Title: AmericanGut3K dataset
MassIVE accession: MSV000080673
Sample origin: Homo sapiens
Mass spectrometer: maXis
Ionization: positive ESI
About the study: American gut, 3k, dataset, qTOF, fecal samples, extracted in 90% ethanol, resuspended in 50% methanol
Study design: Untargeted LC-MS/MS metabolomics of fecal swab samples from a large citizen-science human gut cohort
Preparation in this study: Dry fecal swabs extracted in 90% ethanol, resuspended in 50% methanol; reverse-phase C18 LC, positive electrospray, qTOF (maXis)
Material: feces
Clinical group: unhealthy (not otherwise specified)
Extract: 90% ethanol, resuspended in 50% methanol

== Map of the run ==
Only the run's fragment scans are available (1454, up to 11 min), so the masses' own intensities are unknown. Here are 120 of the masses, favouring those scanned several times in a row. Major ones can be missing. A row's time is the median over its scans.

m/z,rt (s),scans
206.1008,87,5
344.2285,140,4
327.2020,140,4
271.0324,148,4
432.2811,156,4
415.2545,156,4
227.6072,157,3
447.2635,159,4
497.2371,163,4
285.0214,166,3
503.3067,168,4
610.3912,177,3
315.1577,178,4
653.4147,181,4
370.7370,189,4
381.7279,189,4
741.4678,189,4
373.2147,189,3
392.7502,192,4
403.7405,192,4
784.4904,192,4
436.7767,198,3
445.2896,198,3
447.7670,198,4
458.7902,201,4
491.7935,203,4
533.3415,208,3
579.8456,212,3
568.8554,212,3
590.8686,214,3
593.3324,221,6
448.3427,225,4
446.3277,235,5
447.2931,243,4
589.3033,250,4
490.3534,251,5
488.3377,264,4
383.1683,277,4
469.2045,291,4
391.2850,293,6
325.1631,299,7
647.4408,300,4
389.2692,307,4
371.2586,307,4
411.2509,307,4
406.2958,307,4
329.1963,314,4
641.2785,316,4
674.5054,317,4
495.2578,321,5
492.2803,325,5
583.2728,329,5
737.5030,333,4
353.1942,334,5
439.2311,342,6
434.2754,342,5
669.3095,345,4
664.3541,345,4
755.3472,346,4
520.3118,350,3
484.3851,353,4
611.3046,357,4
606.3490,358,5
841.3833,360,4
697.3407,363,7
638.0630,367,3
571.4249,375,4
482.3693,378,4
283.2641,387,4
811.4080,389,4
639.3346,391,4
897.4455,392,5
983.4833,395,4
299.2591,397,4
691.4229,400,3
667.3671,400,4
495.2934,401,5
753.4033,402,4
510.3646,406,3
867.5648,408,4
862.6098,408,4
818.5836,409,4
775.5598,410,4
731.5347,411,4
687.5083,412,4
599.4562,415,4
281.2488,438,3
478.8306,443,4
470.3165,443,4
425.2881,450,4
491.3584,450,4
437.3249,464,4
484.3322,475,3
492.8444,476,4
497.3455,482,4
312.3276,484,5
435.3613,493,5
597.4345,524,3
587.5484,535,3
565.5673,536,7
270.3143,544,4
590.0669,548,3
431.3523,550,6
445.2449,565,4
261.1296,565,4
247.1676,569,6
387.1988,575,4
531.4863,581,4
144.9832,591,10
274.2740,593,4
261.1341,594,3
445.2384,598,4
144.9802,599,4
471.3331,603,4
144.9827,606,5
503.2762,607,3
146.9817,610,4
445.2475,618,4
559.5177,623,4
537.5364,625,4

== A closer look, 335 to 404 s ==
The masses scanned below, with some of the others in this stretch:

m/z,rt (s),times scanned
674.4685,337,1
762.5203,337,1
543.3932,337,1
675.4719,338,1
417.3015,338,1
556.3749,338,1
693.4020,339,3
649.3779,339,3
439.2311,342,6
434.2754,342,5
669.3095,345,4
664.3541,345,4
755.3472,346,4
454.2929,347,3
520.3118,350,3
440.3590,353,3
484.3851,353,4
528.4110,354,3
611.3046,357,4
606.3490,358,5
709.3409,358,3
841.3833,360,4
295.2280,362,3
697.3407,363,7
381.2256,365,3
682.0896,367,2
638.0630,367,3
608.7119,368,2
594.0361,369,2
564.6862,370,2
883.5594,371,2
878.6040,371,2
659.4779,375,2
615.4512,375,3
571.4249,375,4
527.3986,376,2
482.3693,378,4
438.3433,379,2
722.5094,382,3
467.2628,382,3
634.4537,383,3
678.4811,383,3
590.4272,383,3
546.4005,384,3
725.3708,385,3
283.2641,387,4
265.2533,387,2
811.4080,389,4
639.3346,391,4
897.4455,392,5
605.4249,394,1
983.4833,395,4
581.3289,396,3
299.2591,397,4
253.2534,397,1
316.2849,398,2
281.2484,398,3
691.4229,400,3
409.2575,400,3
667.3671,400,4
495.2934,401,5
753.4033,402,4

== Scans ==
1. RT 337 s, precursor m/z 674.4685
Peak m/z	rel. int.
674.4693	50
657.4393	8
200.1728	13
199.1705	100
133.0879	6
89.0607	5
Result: Best ion formula, uncertain: C32H68NO13+. The call may need more than this one scan.

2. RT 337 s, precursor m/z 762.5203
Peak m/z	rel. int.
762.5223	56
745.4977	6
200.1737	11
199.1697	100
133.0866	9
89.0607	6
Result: Likely CCCCCCCCCC(=O)OCCOCCOCCOCCOCCOCCOCCOCCOCCOCCOCCOCCOCCO (C36H72O15, [M+NH4]+).
Annotated peaks:
- m/z 762.5223 C36H76NO15+ precursor
- m/z 745.4977 C36H73O15+ (NH3 lost)
- m/z 199.1697 C12H23O2+ (piece *CCOC(=O)CCCCCCCCC)
Candidates for C36H72O15 [M+NH4]+, with the chance of each:
- 0.73 CCCCCCCCCC(=O)OCCOCCOCCOCCOCCOCCOCCOCCOCCOCCOCCOCCOCCO
- 0.27 other

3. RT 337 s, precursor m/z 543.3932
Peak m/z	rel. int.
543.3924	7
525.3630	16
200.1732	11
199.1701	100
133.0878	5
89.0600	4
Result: Best ion formula, uncertain: C36H51N2O2+. This ion alone may not settle the call.
Annotated peaks:
- m/z 543.3924 C36H51N2O2+ precursor
- m/z 199.1701 C12H23O2+

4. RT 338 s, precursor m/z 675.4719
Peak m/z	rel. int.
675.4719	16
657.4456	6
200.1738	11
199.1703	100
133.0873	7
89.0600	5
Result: Best ion formula, uncertain: C32H68NO13+. The selected precursor is its M+1 isotope peak.

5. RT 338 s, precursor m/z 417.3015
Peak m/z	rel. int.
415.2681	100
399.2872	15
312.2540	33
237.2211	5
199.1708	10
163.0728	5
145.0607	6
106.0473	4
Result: Best ion formula, uncertain: C26H41O4+. A better scan would help confirm this. Some main peaks are unassigned, so the spectrum may be mixed.

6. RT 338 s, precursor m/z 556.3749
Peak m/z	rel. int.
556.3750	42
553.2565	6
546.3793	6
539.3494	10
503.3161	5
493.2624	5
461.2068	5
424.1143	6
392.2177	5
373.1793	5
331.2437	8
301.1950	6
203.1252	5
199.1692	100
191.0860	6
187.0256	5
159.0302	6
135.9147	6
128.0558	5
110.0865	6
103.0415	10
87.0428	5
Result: Formula candidates: C32H50N3O5+, score 0.56. Assuming C32H50N3O5+: fragments: 539.3494 C32H47N2O5+, 392.2177 C20H30N3O5+, 301.1950 C23H25+, 199.1692 C12H23O2+, 191.0860 C15H11+.

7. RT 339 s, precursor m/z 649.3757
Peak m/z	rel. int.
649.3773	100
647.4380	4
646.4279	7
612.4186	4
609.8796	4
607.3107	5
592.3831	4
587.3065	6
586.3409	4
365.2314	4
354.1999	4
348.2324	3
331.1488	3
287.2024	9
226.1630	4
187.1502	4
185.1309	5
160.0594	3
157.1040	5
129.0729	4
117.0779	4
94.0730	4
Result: Best ion formula, uncertain: C30H58NaO13+. A better scan would help confirm this.

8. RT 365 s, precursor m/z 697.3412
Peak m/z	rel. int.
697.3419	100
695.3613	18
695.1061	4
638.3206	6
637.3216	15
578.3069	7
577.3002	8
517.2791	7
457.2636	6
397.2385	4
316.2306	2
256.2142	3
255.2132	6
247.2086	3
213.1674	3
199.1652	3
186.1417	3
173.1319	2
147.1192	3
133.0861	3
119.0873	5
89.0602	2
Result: Best ion formula, uncertain: C33H54NaO14+. A better scan would help confirm this.

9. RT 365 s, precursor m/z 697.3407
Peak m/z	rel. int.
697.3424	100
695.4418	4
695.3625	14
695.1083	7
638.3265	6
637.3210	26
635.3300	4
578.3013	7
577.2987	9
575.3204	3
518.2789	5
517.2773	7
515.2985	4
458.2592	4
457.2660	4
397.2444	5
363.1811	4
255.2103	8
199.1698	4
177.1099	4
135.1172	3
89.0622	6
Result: Best ion formula, uncertain: C33H54NaO14+. A better scan would help confirm this.
Annotated peaks:
- m/z 697.3424 C33H54NaO14+ precursor
- m/z 635.3300 C30H51O14+ (C3H3Na lost)
- m/z 578.3013 C29H47NaO10+•
- m/z 517.2773 C27H42NaO8+
- m/z 457.2660 C20H41O11+
- m/z 397.2444 C18H37O9+
- m/z 363.1811 C20H27O6+
- m/z 255.2103 C19H27+
- m/z 199.1698 C12H23O2+
- m/z 135.1172 C10H15+

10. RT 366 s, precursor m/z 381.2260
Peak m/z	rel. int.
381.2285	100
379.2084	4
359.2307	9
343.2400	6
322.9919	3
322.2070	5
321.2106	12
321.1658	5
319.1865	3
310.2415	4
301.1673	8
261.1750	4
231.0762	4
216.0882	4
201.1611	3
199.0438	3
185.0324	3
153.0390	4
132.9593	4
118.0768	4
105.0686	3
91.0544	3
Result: Neutral losses: C6H12O6 to 201.1611. Small ions: 91.0544 C7H7+. Commonly read as 91.0544 (benzyl or tropylium), though other structures fit.

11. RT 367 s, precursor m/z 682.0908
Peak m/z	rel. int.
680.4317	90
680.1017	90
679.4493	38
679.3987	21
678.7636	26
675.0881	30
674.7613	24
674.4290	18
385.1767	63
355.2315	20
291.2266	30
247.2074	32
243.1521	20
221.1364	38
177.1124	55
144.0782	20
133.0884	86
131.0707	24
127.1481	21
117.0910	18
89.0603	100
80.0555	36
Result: Small ions: 131.0707 C6H11O3+, 127.1481 C9H19+, 89.0603 C4H9O2+. Commonly read as 89.0603 (polyethylene glycol unit), though other structures fit.

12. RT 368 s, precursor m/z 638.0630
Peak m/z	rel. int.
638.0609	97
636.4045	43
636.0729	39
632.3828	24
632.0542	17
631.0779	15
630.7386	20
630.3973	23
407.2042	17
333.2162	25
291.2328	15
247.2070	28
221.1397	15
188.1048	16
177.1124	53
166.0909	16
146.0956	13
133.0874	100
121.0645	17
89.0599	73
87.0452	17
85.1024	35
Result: Small ions: 146.0956 C10H12N+, 89.0599 C4H9O2+. Commonly read as 89.0599 (polyethylene glycol unit), though other structures fit.

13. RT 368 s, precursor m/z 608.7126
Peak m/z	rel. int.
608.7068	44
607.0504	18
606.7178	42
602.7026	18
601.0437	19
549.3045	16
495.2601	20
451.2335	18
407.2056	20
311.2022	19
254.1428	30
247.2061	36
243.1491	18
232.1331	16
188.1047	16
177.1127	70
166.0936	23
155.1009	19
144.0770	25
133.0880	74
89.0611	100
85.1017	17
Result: Small ions: 85.1017 C6H13+.

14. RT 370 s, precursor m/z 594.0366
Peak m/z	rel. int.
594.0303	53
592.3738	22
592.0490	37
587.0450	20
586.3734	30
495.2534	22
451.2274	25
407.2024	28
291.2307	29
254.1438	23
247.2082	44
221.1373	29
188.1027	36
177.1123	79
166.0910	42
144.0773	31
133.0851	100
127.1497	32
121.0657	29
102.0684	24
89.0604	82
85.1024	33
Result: Small ions: 89.0604 C4H9O2+. Commonly read as 89.0604 (polyethylene glycol unit), though other structures fit.

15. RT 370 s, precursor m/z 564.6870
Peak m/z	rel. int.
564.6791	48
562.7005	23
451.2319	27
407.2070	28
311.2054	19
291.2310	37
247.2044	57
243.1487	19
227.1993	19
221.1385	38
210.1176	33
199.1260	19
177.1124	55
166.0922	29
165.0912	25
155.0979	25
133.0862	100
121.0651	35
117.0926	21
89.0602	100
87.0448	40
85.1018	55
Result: Small ions: 121.0651 C8H9O+, 89.0602 C4H9O2+, 87.0448 C4H7O2+, 85.1018 C6H13+. Commonly read as 89.0602 (polyethylene glycol unit), though other structures fit.

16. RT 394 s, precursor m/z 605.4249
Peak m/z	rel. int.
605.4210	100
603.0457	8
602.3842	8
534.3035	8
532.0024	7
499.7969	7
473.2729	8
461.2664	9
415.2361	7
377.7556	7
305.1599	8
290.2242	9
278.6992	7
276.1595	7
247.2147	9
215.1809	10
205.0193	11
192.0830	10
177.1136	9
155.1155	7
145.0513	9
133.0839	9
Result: Best ion formula, uncertain: C30H62NaO10+. A better scan would help confirm this.

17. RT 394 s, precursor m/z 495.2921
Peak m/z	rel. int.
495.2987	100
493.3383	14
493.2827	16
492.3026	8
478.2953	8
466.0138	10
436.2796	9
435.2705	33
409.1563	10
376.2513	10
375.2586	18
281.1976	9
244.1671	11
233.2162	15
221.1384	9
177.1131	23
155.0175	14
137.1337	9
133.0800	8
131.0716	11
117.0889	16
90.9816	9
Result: Neutral losses: C2H4O2 to 435.2705.

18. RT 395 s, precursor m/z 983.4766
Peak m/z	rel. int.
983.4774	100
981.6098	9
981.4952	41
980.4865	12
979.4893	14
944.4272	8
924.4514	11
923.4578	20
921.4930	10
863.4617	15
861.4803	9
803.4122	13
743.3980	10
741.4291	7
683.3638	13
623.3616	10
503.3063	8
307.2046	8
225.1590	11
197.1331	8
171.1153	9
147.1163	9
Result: Best ion formula, uncertain: C47H76NaO20+. A better scan would help confirm this.

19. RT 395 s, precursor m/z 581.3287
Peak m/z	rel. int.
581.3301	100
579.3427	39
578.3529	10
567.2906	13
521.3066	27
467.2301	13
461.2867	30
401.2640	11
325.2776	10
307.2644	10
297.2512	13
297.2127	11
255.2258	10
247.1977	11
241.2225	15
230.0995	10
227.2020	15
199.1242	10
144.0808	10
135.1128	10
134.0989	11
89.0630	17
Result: Best ion formula, uncertain: C31H49O10+. A better scan would help confirm this.

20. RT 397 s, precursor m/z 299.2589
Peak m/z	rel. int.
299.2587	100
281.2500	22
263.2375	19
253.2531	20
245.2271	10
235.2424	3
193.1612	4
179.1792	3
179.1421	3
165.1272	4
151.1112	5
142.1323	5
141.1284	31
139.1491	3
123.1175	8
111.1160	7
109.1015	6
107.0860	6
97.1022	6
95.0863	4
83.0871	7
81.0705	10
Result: C18H35O3+; most likely C18H34O3 as [M+H]+. No structure assigned.
Annotated peaks:
- m/z 299.2587 C18H35O3+ precursor
- m/z 263.2375 C18H31O+ (2 H2O lost)
- m/z 253.2531 C17H33O+ (CH2O2 lost)
- m/z 245.2271 C18H29+ (3 H2O lost)
- m/z 235.2424 C17H31+ (CH2O2 + H2O lost)
- m/z 179.1792 C13H23+
- m/z 151.1112 C10H15O+
- m/z 123.1175 C9H15+
- m/z 111.1160 C8H15+
- m/z 109.1015 C8H13+
- m/z 107.0860 C8H11+
- m/z 95.0863 C7H11+
- m/z 81.0705 C6H9+
Candidates for C18H34O3 [M+H]+, with the chance of each:
- 0.26 10-Oxooctadecanoic acid, CCCCCCCCC(=O)CCCCCCCCC(=O)O
- 0.05 FA 18:1+1O, CCCCCCCCC1OC1CCCCCCCC(=O)O
- 0.69 other

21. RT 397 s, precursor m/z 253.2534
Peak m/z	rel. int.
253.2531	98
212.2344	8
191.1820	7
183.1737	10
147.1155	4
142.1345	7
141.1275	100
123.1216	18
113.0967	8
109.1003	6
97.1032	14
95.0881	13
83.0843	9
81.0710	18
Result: C17H33O+; most likely C17H32O as [M+H]+. No structure assigned. A better scan would help confirm this.
Annotated peaks:
- m/z 253.2531 C17H33O+ precursor
- m/z 183.1737 C12H23O+ (C5H10 lost)
- m/z 141.1275 C9H17O+
- m/z 113.0967 C7H13O+
- m/z 109.1003 C8H13+

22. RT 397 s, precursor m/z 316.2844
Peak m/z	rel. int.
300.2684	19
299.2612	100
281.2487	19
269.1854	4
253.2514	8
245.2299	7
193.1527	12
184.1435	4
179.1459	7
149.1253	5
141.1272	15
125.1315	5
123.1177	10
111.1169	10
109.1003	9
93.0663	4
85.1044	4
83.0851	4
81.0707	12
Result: Comes out with scan 20, and together they fit one molecule, C18H34O3, as [M+H]+ there and [M+NH4]+ here. The ion is then C18H38NO3+.

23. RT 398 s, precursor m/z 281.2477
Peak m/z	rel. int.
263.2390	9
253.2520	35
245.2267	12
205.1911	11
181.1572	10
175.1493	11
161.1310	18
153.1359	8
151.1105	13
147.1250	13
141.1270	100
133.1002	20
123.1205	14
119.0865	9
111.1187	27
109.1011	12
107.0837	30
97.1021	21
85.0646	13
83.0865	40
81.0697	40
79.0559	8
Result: Comes out with scan 20, and the two masses fit one molecule, C18H34O3, as [M+H]+ there and [M+H-H2O]+ here. The ion is then C18H33O2+.
Annotated peaks:
- m/z 253.2520 C17H33O+ (CO lost)
- m/z 245.2267 C18H29+ (2 H2O lost)
- m/z 181.1572 C12H21O+
- m/z 151.1105 C10H15O+
- m/z 141.1270 C9H17O+
- m/z 109.1011 C8H13+
- m/z 85.0646 C5H9O+
- m/z 81.0697 C6H9+

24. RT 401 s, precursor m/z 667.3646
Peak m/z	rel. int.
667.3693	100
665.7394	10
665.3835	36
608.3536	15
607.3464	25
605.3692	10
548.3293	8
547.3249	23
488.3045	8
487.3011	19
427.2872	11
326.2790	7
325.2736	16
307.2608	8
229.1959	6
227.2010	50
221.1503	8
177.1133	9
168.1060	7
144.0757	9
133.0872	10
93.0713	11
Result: Neutral losses: C6H12O6 to 487.3011. Small ions: 144.0757 C5H10N3O2+.

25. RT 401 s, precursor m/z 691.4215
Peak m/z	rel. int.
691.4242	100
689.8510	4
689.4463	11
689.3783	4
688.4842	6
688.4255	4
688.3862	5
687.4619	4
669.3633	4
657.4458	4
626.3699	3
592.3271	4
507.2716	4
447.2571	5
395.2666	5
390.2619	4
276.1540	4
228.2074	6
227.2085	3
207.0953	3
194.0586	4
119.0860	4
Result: Best ion formula, uncertain: C33H64NaO13+. This ion alone may not settle the call.

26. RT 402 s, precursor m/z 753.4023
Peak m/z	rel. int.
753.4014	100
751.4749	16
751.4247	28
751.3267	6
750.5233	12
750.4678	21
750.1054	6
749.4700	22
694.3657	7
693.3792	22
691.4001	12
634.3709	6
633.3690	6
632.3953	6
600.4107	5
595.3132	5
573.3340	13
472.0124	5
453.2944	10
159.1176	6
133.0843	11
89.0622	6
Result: Neutral losses: C2H4O2 to 693.3792.

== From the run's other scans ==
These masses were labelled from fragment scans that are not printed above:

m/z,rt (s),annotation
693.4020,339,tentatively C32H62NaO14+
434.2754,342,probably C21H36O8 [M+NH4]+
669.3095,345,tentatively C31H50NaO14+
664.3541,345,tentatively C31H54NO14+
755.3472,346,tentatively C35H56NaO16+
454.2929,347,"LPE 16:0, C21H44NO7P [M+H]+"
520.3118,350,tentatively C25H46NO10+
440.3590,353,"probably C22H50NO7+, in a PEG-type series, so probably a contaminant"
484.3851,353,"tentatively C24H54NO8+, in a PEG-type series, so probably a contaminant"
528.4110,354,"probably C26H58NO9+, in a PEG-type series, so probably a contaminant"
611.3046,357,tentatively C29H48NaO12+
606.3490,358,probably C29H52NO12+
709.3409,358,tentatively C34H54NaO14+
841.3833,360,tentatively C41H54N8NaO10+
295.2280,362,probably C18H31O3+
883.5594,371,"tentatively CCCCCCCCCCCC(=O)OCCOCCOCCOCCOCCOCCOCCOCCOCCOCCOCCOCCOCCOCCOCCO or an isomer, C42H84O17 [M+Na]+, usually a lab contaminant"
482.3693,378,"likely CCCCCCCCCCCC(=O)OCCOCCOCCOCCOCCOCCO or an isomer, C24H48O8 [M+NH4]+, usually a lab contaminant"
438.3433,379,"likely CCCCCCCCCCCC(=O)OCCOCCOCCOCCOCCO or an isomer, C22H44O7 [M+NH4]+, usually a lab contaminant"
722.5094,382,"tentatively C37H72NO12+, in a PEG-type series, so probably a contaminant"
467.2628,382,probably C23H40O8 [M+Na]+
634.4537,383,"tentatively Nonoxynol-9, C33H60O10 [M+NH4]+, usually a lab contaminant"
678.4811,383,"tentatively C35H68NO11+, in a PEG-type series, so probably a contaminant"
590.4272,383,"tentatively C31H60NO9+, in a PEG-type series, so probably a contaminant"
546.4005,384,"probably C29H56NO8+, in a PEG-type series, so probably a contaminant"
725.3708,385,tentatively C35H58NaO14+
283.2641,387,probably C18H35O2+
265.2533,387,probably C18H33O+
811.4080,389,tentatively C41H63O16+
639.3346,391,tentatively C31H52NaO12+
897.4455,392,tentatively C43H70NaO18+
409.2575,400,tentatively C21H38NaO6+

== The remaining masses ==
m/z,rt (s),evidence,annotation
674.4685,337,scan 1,tentatively C32H68NO13+
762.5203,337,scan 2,"likely CCCCCCCCCC(=O)OCCOCCOCCOCCOCCOCCOCCOCCOCCOCCOCCOCCOCCO, C36H72O15 [M+NH4]+, usually a lab contaminant"
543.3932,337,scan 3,tentatively C36H51N2O2+
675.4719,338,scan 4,perhaps an isotope peak of C32H68NO13+
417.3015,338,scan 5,tentatively C26H41O4+ (the spectrum may be mixed)
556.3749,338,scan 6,unknown
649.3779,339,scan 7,tentatively C30H58NaO13+
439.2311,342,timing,probably [M+Na]+ of the molecule that gives 434.2754 (C21H36O8)
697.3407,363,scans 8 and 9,tentatively C33H54NaO14+
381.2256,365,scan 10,unknown
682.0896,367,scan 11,unknown
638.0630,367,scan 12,unknown
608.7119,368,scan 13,unknown
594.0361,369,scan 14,unknown
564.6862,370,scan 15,unknown
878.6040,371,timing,"probably [M+NH4]+ of the molecule that gives 883.5594 (C42H84O17), usually a lab contaminant"
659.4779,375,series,"likely an ethoxylated polymer, in a series with steps of C2H4O"
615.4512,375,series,"likely an ethoxylated polymer, in a series with steps of C2H4O"
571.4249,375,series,"likely an ethoxylated polymer, in a series with steps of C2H4O"
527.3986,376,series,"likely an ethoxylated polymer, in a series with steps of C2H4O"
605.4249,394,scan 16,tentatively C30H62NaO10+
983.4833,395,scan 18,tentatively C47H76NaO20+
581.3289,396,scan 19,tentatively C31H49O10+
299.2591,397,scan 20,probably C18H34O3 [M+H]+
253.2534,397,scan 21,probably C17H32O [M+H]+
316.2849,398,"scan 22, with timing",probably [M+NH4]+ of the molecule that gives 299.2591 (C18H34O3)
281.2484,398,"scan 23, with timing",probably [M+H-H2O]+ of the molecule that gives 299.2591 (C18H34O3)
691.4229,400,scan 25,tentatively C33H64NaO13+
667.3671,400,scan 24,unknown
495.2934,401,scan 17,unknown
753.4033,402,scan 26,unknown

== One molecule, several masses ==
- At 342 s, 2 masses probably come from one molecule, C21H36O8: 434.2754 [M+NH4]+ and 439.2311 [M+Na]+.
- At 371 s, 2 masses probably come from one molecule, tentatively CCCCCCCCCCCC(=O)OCCOCCOCCOCCOCCOCCOCCOCCOCCOCCOCCOCCOCCOCCOCCO or an isomer (C42H84O17), usually a lab contaminant: 883.5594 [M+Na]+ and 878.6040 [M+NH4]+.
- At 397 s, 3 masses probably come from one molecule, C18H34O3: 299.2591 [M+H]+, 316.2849 [M+NH4]+ and 281.2484 [M+H-H2O]+.